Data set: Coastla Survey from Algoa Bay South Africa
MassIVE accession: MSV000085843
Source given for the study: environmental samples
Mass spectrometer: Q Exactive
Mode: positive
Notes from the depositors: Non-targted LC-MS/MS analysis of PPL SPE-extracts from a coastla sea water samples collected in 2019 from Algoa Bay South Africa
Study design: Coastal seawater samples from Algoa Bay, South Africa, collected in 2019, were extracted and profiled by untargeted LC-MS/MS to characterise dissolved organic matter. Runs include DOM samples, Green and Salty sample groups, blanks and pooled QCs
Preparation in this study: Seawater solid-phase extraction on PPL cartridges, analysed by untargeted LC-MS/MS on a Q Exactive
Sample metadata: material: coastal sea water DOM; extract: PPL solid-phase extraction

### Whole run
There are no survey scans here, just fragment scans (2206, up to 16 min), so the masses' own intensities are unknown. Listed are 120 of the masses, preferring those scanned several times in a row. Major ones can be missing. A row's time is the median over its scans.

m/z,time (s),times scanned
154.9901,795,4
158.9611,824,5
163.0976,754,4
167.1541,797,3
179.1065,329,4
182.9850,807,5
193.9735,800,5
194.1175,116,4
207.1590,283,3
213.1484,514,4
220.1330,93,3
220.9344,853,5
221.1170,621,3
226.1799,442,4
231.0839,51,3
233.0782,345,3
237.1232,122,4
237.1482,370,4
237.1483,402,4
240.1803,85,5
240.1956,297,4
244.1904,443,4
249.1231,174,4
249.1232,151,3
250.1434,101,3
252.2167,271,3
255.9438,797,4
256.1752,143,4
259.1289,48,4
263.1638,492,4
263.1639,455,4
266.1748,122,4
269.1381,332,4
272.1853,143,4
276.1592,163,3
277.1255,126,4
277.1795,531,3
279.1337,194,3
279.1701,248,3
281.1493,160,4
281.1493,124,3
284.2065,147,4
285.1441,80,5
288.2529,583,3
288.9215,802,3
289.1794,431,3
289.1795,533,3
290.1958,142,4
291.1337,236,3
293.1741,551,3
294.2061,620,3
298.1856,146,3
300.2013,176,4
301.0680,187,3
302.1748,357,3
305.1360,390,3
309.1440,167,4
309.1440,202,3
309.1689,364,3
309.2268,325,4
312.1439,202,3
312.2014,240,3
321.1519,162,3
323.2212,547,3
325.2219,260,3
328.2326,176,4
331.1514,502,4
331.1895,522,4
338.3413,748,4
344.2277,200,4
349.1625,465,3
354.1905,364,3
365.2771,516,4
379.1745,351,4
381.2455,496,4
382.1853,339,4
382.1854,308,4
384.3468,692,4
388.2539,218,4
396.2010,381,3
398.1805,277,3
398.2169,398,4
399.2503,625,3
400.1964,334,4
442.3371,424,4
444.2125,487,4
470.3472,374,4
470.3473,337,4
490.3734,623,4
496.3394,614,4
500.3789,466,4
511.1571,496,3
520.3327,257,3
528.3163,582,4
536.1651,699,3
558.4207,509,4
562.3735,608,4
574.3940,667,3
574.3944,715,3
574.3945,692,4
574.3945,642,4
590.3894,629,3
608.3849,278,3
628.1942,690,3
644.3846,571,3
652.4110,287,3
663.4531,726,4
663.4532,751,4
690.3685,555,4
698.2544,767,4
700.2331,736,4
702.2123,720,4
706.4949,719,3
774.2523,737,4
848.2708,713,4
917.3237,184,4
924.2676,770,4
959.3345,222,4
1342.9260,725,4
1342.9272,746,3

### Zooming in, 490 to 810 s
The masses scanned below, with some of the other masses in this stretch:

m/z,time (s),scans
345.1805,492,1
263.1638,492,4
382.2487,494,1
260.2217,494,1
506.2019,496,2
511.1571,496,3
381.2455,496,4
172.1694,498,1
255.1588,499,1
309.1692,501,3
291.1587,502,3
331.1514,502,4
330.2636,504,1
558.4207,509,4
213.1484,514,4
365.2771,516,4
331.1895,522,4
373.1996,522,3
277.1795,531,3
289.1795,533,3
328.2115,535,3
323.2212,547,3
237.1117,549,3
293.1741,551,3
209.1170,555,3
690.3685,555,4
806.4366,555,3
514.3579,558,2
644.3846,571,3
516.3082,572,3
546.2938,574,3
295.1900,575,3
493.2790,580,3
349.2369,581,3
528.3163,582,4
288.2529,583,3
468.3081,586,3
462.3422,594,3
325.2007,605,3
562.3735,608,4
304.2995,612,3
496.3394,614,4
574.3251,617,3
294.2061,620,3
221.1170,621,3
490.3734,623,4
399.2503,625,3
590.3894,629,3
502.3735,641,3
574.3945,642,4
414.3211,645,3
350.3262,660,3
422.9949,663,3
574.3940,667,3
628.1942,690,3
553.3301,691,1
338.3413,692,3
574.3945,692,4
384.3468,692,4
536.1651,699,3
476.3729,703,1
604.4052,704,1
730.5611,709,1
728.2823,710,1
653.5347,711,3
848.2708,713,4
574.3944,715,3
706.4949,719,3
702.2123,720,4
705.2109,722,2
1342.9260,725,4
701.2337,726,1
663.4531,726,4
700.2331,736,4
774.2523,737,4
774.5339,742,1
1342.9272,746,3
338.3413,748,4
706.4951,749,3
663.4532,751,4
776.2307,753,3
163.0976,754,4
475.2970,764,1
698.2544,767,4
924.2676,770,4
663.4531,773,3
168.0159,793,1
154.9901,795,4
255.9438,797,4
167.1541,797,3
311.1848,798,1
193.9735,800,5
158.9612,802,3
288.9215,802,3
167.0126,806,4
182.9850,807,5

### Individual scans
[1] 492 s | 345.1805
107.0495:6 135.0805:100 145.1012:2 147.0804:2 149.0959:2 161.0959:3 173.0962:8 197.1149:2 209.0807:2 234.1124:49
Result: The ion is C19H25N2O4+.
Fragment ions: 234.1124: C13H16NO3+; 173.0962: C12H13O+; 135.0805: C9H11O+; 107.0495: C7H7O+

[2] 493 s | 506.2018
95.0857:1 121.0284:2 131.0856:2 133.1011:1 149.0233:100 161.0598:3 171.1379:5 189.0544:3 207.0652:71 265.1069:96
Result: The ion is C25H32NO10+.
Fragment ions: 265.1069: C14H17O5+; 207.0652: C11H11O4+; 171.1379: C10H19O2+; 149.0233: C8H5O3+

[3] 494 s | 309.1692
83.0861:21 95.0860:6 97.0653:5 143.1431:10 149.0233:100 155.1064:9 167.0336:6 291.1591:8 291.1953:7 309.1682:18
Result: The ion is C17H25O5+.
Fragment ions: 309.1682: C17H25O5+ precursor; 291.1591: C17H23O4+ loss of H2O; 167.0336: C8H7O4+; 155.1064: C9H15O2+; 149.0233: C8H5O3+; 143.1431: C9H19O+; 97.0653: C6H9O+; 95.0860: C7H11+; 83.0861: C6H11+

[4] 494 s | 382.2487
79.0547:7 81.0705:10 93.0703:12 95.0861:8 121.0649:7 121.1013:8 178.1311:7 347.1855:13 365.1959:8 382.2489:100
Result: Fragments with one fitting formula: 121.1013 C9H13+, 121.0649 C8H9O+, 95.0861 C7H11+, 93.0703 C7H9+, 81.0705 C6H9+, 79.0547 C6H7+. Formula: undetermined. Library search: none.

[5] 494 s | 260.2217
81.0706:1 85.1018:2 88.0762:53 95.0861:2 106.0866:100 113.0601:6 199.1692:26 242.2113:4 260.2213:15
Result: Likely N,N-bis(2-hydroxyethyl)decanamide, CCCCCCCCCC(=O)N(CCO)CCO (C14H29NO3, [M+H]+). Class: Fatty Acyls.
Fragment ions: 260.2213: C14H30NO3+ precursor; 199.1692: C12H23O2+ loss of C2H7NO; 113.0601: C6H9O2+; 106.0866: C4H12NO2+; 88.0762: C4H10NO+
Chance of each structure for C14H29NO3 [M+H]+: N,N-bis(2-hydroxyethyl)decanamide, CCCCCCCCCC(=O)N(CCO)CCO: 0.77; not listed: 0.23

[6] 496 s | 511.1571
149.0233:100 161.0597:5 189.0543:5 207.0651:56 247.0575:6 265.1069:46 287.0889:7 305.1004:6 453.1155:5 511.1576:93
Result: [M+Na]+ of C25H28O10; a weak lead is CC(O)COC(=O)c1ccc(C(=O)OCC(C)OC(=O)c2ccc(C(=O)OCC(C)O)cc2)cc1 or something close to it.
Fragment ions: 511.1576: C25H28NaO10+ precursor; 453.1155: C22H22NaO9+ loss of C3H6O; 305.1004: C14H18NaO6+; 287.0889: C14H16NaO5+; 265.1069: C14H17O5+; 247.0575: C11H12NaO5+; 207.0651: C11H11O4+; 189.0543: C11H9O3+; 161.0597: C10H9O2+; 149.0233: C8H5O3+
Chance of each structure for C25H28O10 [M+Na]+: CC(O)COC(=O)c1ccc(C(=O)OCC(C)OC(=O)c2ccc(C(=O)OCC(C)O)cc2)cc1: 0.25; CC(O)COC(=O)c1ccccc1C(=O)OCC(C)OC(=O)c1ccccc1C(=O)OCC(C)O (in silico): 0.06; not listed: 0.69

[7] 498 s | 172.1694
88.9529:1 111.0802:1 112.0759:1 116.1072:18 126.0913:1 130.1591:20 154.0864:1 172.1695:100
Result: C10H22NO+; most likely C10H21NO as [M+H]+. No structure assigned.
Fragment ions: 172.1695: C10H22NO+ precursor; 130.1591: C8H20N+ loss of C2H2O; 116.1072: C6H14NO+ loss of C4H8
Chance of each structure for C10H21NO [M+H]+: N,N-Dibutylacetamide, CCCCN(CCCC)C(C)=O: 0.17; not listed: 0.83

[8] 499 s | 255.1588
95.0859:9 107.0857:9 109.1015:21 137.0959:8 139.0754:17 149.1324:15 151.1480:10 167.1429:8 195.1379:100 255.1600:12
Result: The ion is C14H23O4+.
Fragment ions: 255.1600: C14H23O4+ precursor; 195.1379: C12H19O2+ loss of C2H4O2; 167.1429: C11H19O+ loss of C3H4O3; 151.1480: C11H19+; 149.1324: C11H17+; 139.0754: C8H11O2+; 137.0959: C9H13O+; 109.1015: C8H13+; 107.0857: C8H11+; 95.0859: C7H11+

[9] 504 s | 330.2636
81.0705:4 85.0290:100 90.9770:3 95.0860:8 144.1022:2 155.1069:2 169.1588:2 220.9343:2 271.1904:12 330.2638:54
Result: [M+H]+ of CAR 11:0, C18H35NO4 (rule-based lipid annotation).
Fragment ions: 330.2638: C18H36NO4+ precursor; 271.1904: C15H27O4+ loss of C3H9N; 95.0860: C7H11+; 85.0290: C4H5O2+; 81.0705: C6H9+

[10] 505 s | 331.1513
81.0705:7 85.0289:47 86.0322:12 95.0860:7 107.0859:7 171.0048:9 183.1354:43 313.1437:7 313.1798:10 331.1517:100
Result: C17H24NaO5+; most likely C17H24O5 as [M+Na]+. No structure assigned.
Fragment ions: 331.1517: C17H24NaO5+ precursor; 183.1354: C9H20NaO2+; 107.0859: C8H11+; 95.0860: C7H11+; 85.0289: C4H5O2+; 81.0705: C6H9+

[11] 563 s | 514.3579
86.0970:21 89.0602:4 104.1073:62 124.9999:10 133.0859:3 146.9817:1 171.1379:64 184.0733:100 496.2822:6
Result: Fragments with one fitting formula: 104.1073 C5H14NO+, 86.0970 C5H12N+. Possible markers: 104.1073 (choline). Formula: undetermined. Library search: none.

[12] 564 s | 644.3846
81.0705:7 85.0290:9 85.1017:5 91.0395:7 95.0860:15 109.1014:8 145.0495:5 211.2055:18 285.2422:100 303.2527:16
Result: Ion formula probably C29H58NO14+.
Fragment ions: 285.2422: C17H33O3+; 211.2055: C14H27O+; 145.0495: C6H9O4+; 109.1014: C8H13+; 95.0860: C7H11+; 91.0395: C3H7O3+; 85.1017: C6H13+; 85.0290: C4H5O2+; 81.0705: C6H9+

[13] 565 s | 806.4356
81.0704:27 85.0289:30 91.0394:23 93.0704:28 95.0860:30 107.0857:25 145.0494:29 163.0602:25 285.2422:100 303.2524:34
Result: C35H68NO19+; most likely C35H64O19 as [M+NH4]+. No structure assigned. A better scan would help confirm this.
Fragment ions: 285.2422: C17H33O3+; 163.0602: C6H11O5+; 145.0494: C6H9O4+; 107.0857: C8H11+; 95.0860: C7H11+; 93.0704: C7H9+; 91.0394: C3H7O3+; 85.0289: C4H5O2+; 81.0704: C6H9+

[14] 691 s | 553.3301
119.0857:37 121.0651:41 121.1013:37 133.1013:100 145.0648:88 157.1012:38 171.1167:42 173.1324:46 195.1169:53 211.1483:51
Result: Candidate ion formulas, none certain: C37H45O4+ 0.64. The first would be C37H44O4 as [M+H]+. Under C37H45O4+: assigned product ions: 211.1483 C16H19+, 195.1169 C15H15+, 173.1324 C13H17+, 171.1167 C13H15+, 157.1012 C12H13+, 145.0648 C10H9O+, 133.1013 C10H13+, 121.1013 C9H13+, 121.0651 C8H9O+, 119.0857 C9H11+. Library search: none.

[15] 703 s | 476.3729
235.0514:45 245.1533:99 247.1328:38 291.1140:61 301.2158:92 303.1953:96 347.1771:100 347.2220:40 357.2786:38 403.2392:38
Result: The ion is C29H50NO4+. A better scan would help confirm this.

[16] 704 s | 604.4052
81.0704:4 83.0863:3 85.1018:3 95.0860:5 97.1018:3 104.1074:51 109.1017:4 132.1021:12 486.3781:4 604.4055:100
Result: Fragments with one fitting formula: 132.1021 C6H14NO2+, 109.1017 C8H13+, 104.1074 C5H14NO+, 97.1018 C7H13+, 95.0860 C7H11+, 85.1018 C6H13+, 83.0863 C6H11+, 81.0704 C6H9+. Possible markers: 104.1074 (choline). Formula: undetermined. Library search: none.

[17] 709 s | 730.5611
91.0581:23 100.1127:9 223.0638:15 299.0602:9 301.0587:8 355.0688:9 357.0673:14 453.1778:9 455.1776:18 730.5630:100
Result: Fragments with one fitting formula: 100.1127 C6H14N+. Formula: undetermined. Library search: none.

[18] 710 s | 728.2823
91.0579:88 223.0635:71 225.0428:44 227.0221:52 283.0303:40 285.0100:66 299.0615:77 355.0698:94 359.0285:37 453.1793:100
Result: Likely siloxane background ion.

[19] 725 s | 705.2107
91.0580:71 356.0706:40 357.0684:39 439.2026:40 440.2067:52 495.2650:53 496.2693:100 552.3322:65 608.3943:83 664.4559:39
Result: Formula: undetermined. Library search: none.

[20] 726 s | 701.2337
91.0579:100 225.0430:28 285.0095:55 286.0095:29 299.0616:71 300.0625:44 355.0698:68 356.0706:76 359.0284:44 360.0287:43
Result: Likely siloxane background ion.

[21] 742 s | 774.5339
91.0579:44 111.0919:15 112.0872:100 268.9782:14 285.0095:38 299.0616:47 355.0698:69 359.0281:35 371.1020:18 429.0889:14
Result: Likely siloxane background ion.

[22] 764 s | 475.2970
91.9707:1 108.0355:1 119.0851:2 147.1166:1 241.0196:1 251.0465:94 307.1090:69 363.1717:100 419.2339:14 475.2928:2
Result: The ion is C28H44O4P+.

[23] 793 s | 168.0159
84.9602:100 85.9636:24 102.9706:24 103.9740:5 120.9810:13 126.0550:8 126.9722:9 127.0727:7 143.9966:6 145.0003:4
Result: Likely inorganic or metal-containing ion.

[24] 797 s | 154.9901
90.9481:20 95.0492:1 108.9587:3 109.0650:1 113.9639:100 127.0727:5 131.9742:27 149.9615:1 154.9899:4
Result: Likely iron adduct ion: FeC4H7N2O+.

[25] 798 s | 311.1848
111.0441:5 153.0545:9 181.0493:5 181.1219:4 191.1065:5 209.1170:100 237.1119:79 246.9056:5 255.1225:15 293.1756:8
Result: C17H27O5+; most likely C17H26O5 as [M+H]+. No structure assigned.
Fragment ions: 293.1756: C17H25O4+ loss of H2O; 255.1225: C13H19O5+ loss of C4H8; 237.1119: C13H17O4+ loss of C4H10O; 209.1170: C12H17O3+; 191.1065: C12H15O2+; 181.0493: C9H9O4+; 153.0545: C8H9O3+; 111.0441: C6H7O2+

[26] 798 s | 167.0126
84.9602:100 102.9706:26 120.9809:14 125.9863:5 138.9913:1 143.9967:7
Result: Likely inorganic or metal-containing ion.

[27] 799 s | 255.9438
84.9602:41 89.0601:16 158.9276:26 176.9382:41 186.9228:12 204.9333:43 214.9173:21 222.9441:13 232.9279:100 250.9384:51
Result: Likely inorganic or metal-containing ion.

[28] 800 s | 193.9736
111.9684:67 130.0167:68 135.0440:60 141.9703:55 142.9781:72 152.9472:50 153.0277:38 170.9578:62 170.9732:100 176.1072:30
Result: Likely inorganic or metal-containing ion.

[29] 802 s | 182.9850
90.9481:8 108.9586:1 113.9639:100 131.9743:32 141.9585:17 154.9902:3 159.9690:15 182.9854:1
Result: Likely inorganic or metal-containing ion.

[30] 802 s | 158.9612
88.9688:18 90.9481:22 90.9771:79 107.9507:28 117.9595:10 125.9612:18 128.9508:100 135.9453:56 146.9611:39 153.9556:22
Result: Likely inorganic or metal-containing ion.

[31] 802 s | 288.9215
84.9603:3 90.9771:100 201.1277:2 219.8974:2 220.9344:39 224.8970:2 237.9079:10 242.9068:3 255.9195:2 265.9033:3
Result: Likely inorganic or metal-containing ion.

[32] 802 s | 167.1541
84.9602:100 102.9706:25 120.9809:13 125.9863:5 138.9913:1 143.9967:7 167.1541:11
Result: Likely inorganic or metal-containing ion. A better scan would help confirm this.

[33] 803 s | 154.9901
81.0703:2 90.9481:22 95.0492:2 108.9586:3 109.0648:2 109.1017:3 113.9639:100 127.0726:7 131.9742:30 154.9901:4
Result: Likely iron adduct ion: FeC4H7N2O+.

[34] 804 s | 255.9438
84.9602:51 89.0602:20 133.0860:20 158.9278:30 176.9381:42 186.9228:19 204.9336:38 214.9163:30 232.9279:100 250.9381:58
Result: Likely inorganic or metal-containing ion.

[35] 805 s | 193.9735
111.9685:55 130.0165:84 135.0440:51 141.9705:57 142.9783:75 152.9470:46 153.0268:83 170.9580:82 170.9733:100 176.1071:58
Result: Likely inorganic or metal-containing ion. A better scan would help confirm this.

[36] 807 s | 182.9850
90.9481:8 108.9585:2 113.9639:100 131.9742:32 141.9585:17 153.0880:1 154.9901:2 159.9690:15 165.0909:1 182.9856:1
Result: Likely inorganic or metal-containing ion.

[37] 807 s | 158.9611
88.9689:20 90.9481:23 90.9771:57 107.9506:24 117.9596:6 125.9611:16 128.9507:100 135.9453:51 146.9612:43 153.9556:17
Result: Likely inorganic or metal-containing ion.

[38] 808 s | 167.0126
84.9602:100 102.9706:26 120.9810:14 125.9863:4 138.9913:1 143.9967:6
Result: Likely inorganic or metal-containing ion.

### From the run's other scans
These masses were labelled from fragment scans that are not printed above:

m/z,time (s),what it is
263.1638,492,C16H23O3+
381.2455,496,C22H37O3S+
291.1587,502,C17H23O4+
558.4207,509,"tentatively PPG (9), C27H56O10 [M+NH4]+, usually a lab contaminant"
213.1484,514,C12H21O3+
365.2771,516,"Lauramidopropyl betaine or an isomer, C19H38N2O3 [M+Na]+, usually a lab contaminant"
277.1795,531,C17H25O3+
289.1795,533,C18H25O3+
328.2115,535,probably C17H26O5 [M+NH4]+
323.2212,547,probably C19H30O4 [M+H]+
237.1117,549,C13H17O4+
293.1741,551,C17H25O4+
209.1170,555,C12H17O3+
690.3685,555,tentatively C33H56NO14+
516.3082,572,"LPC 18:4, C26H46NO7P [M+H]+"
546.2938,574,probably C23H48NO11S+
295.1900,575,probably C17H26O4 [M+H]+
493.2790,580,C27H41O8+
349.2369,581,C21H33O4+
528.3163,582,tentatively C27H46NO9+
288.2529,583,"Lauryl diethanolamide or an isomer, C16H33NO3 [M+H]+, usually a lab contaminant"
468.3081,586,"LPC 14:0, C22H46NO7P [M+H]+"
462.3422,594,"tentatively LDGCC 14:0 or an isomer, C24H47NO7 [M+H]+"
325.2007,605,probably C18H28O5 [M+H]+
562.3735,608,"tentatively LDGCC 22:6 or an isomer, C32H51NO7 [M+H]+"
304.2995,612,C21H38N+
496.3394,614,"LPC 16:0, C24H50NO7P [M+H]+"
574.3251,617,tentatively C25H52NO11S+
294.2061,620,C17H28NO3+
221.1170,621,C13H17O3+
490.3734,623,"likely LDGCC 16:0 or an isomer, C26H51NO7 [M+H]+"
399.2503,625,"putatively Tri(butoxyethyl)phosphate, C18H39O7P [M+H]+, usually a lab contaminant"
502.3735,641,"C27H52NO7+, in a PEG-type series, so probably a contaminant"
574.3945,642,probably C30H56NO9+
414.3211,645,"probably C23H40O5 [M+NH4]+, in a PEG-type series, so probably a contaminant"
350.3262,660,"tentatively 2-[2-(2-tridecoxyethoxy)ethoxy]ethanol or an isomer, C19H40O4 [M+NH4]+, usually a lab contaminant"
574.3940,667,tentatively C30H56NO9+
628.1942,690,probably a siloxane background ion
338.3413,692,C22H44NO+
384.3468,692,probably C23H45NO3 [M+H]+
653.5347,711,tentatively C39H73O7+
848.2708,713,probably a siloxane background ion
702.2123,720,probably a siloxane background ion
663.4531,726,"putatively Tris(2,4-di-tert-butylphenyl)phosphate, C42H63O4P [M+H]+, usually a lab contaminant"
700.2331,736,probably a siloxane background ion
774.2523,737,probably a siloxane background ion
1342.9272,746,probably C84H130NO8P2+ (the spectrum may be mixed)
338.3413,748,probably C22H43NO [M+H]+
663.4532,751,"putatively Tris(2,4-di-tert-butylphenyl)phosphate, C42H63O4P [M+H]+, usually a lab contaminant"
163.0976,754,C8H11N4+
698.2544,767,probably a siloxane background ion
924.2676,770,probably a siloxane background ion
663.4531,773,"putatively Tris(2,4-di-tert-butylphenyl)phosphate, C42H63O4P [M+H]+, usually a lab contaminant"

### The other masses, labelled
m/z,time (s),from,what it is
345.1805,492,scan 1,C19H25N2O4+
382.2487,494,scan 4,not assigned
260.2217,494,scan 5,"likely N,N-bis(2-hydroxyethyl)decanamide, C14H29NO3 [M+H]+, usually a lab contaminant"
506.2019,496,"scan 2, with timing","probably [M+NH4]+ of the molecule that gives 511.1571 (C25H28O10), usually a lab contaminant"
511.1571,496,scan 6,"tentatively CC(O)COC(=O)c1ccc(C(=O)OCC(C)OC(=O)c2ccc(C(=O)OCC(C)O)cc2)cc1 or an isomer, C25H28O10 [M+Na]+, usually a lab contaminant"
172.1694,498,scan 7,probably C10H21NO [M+H]+
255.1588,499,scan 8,C14H23O4+
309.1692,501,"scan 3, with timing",probably [M+H]+ of the molecule that gives 331.1514 (C17H24O5)
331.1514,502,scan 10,probably C17H24O5 [M+Na]+
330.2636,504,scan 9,"CAR 11:0, C18H35NO4 [M+H]+"
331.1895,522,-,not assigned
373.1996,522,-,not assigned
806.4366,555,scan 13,probably C35H64O19 [M+NH4]+
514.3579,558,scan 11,not assigned
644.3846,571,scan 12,tentatively C29H58NO14+
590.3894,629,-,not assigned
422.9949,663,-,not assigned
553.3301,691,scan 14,not assigned
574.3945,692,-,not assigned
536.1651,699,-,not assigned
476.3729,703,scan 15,probably C29H50NO4+
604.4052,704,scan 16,not assigned
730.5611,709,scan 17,not assigned
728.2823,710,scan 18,probably a siloxane background ion
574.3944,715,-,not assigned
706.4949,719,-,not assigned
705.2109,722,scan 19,not assigned
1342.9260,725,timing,"probably [2M+NH4]+ of the molecule that gives 663.4531 (putatively Tris(2,4-di-tert-butylphenyl)phosphate), usually a lab contaminant"
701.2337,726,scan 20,probably a siloxane background ion
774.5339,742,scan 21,probably a siloxane background ion
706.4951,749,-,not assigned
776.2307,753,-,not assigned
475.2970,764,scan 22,probably C28H44O4P+
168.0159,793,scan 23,probably an inorganic or metal-containing ion
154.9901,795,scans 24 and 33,probably an iron adduct ion
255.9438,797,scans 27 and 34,probably an inorganic or metal-containing ion
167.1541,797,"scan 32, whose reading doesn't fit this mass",not assigned
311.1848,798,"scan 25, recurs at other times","probably C17H26O5 [M+H]+ (perhaps background, or a peak's tail)"
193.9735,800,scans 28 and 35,probably an inorganic or metal-containing ion
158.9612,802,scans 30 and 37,probably an inorganic or metal-containing ion
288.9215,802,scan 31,probably an inorganic or metal-containing ion
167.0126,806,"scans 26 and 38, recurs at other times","probably an inorganic or metal-containing ion (perhaps background, or a peak's tail)"
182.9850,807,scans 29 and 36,probably an inorganic or metal-containing ion

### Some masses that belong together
- At 496 s, 2 masses probably come from one molecule, tentatively CC(O)COC(=O)c1ccc(C(=O)OCC(C)OC(=O)c2ccc(C(=O)OCC(C)O)cc2)cc1 or an isomer (C25H28O10), usually a lab contaminant: 511.1571 [M+Na]+ and 506.2019 [M+NH4]+.
- At 502 s, 2 masses probably come from one molecule, C17H24O5: 331.1514 [M+Na]+ and 309.1692 [M+H]+.
- At 726 s, 2 masses probably come from one molecule, putatively Tris(2,4-di-tert-butylphenyl)phosphate (C42H63O4P), usually a lab contaminant: 663.4531 [M+H]+ and 1342.9260 [2M+NH4]+.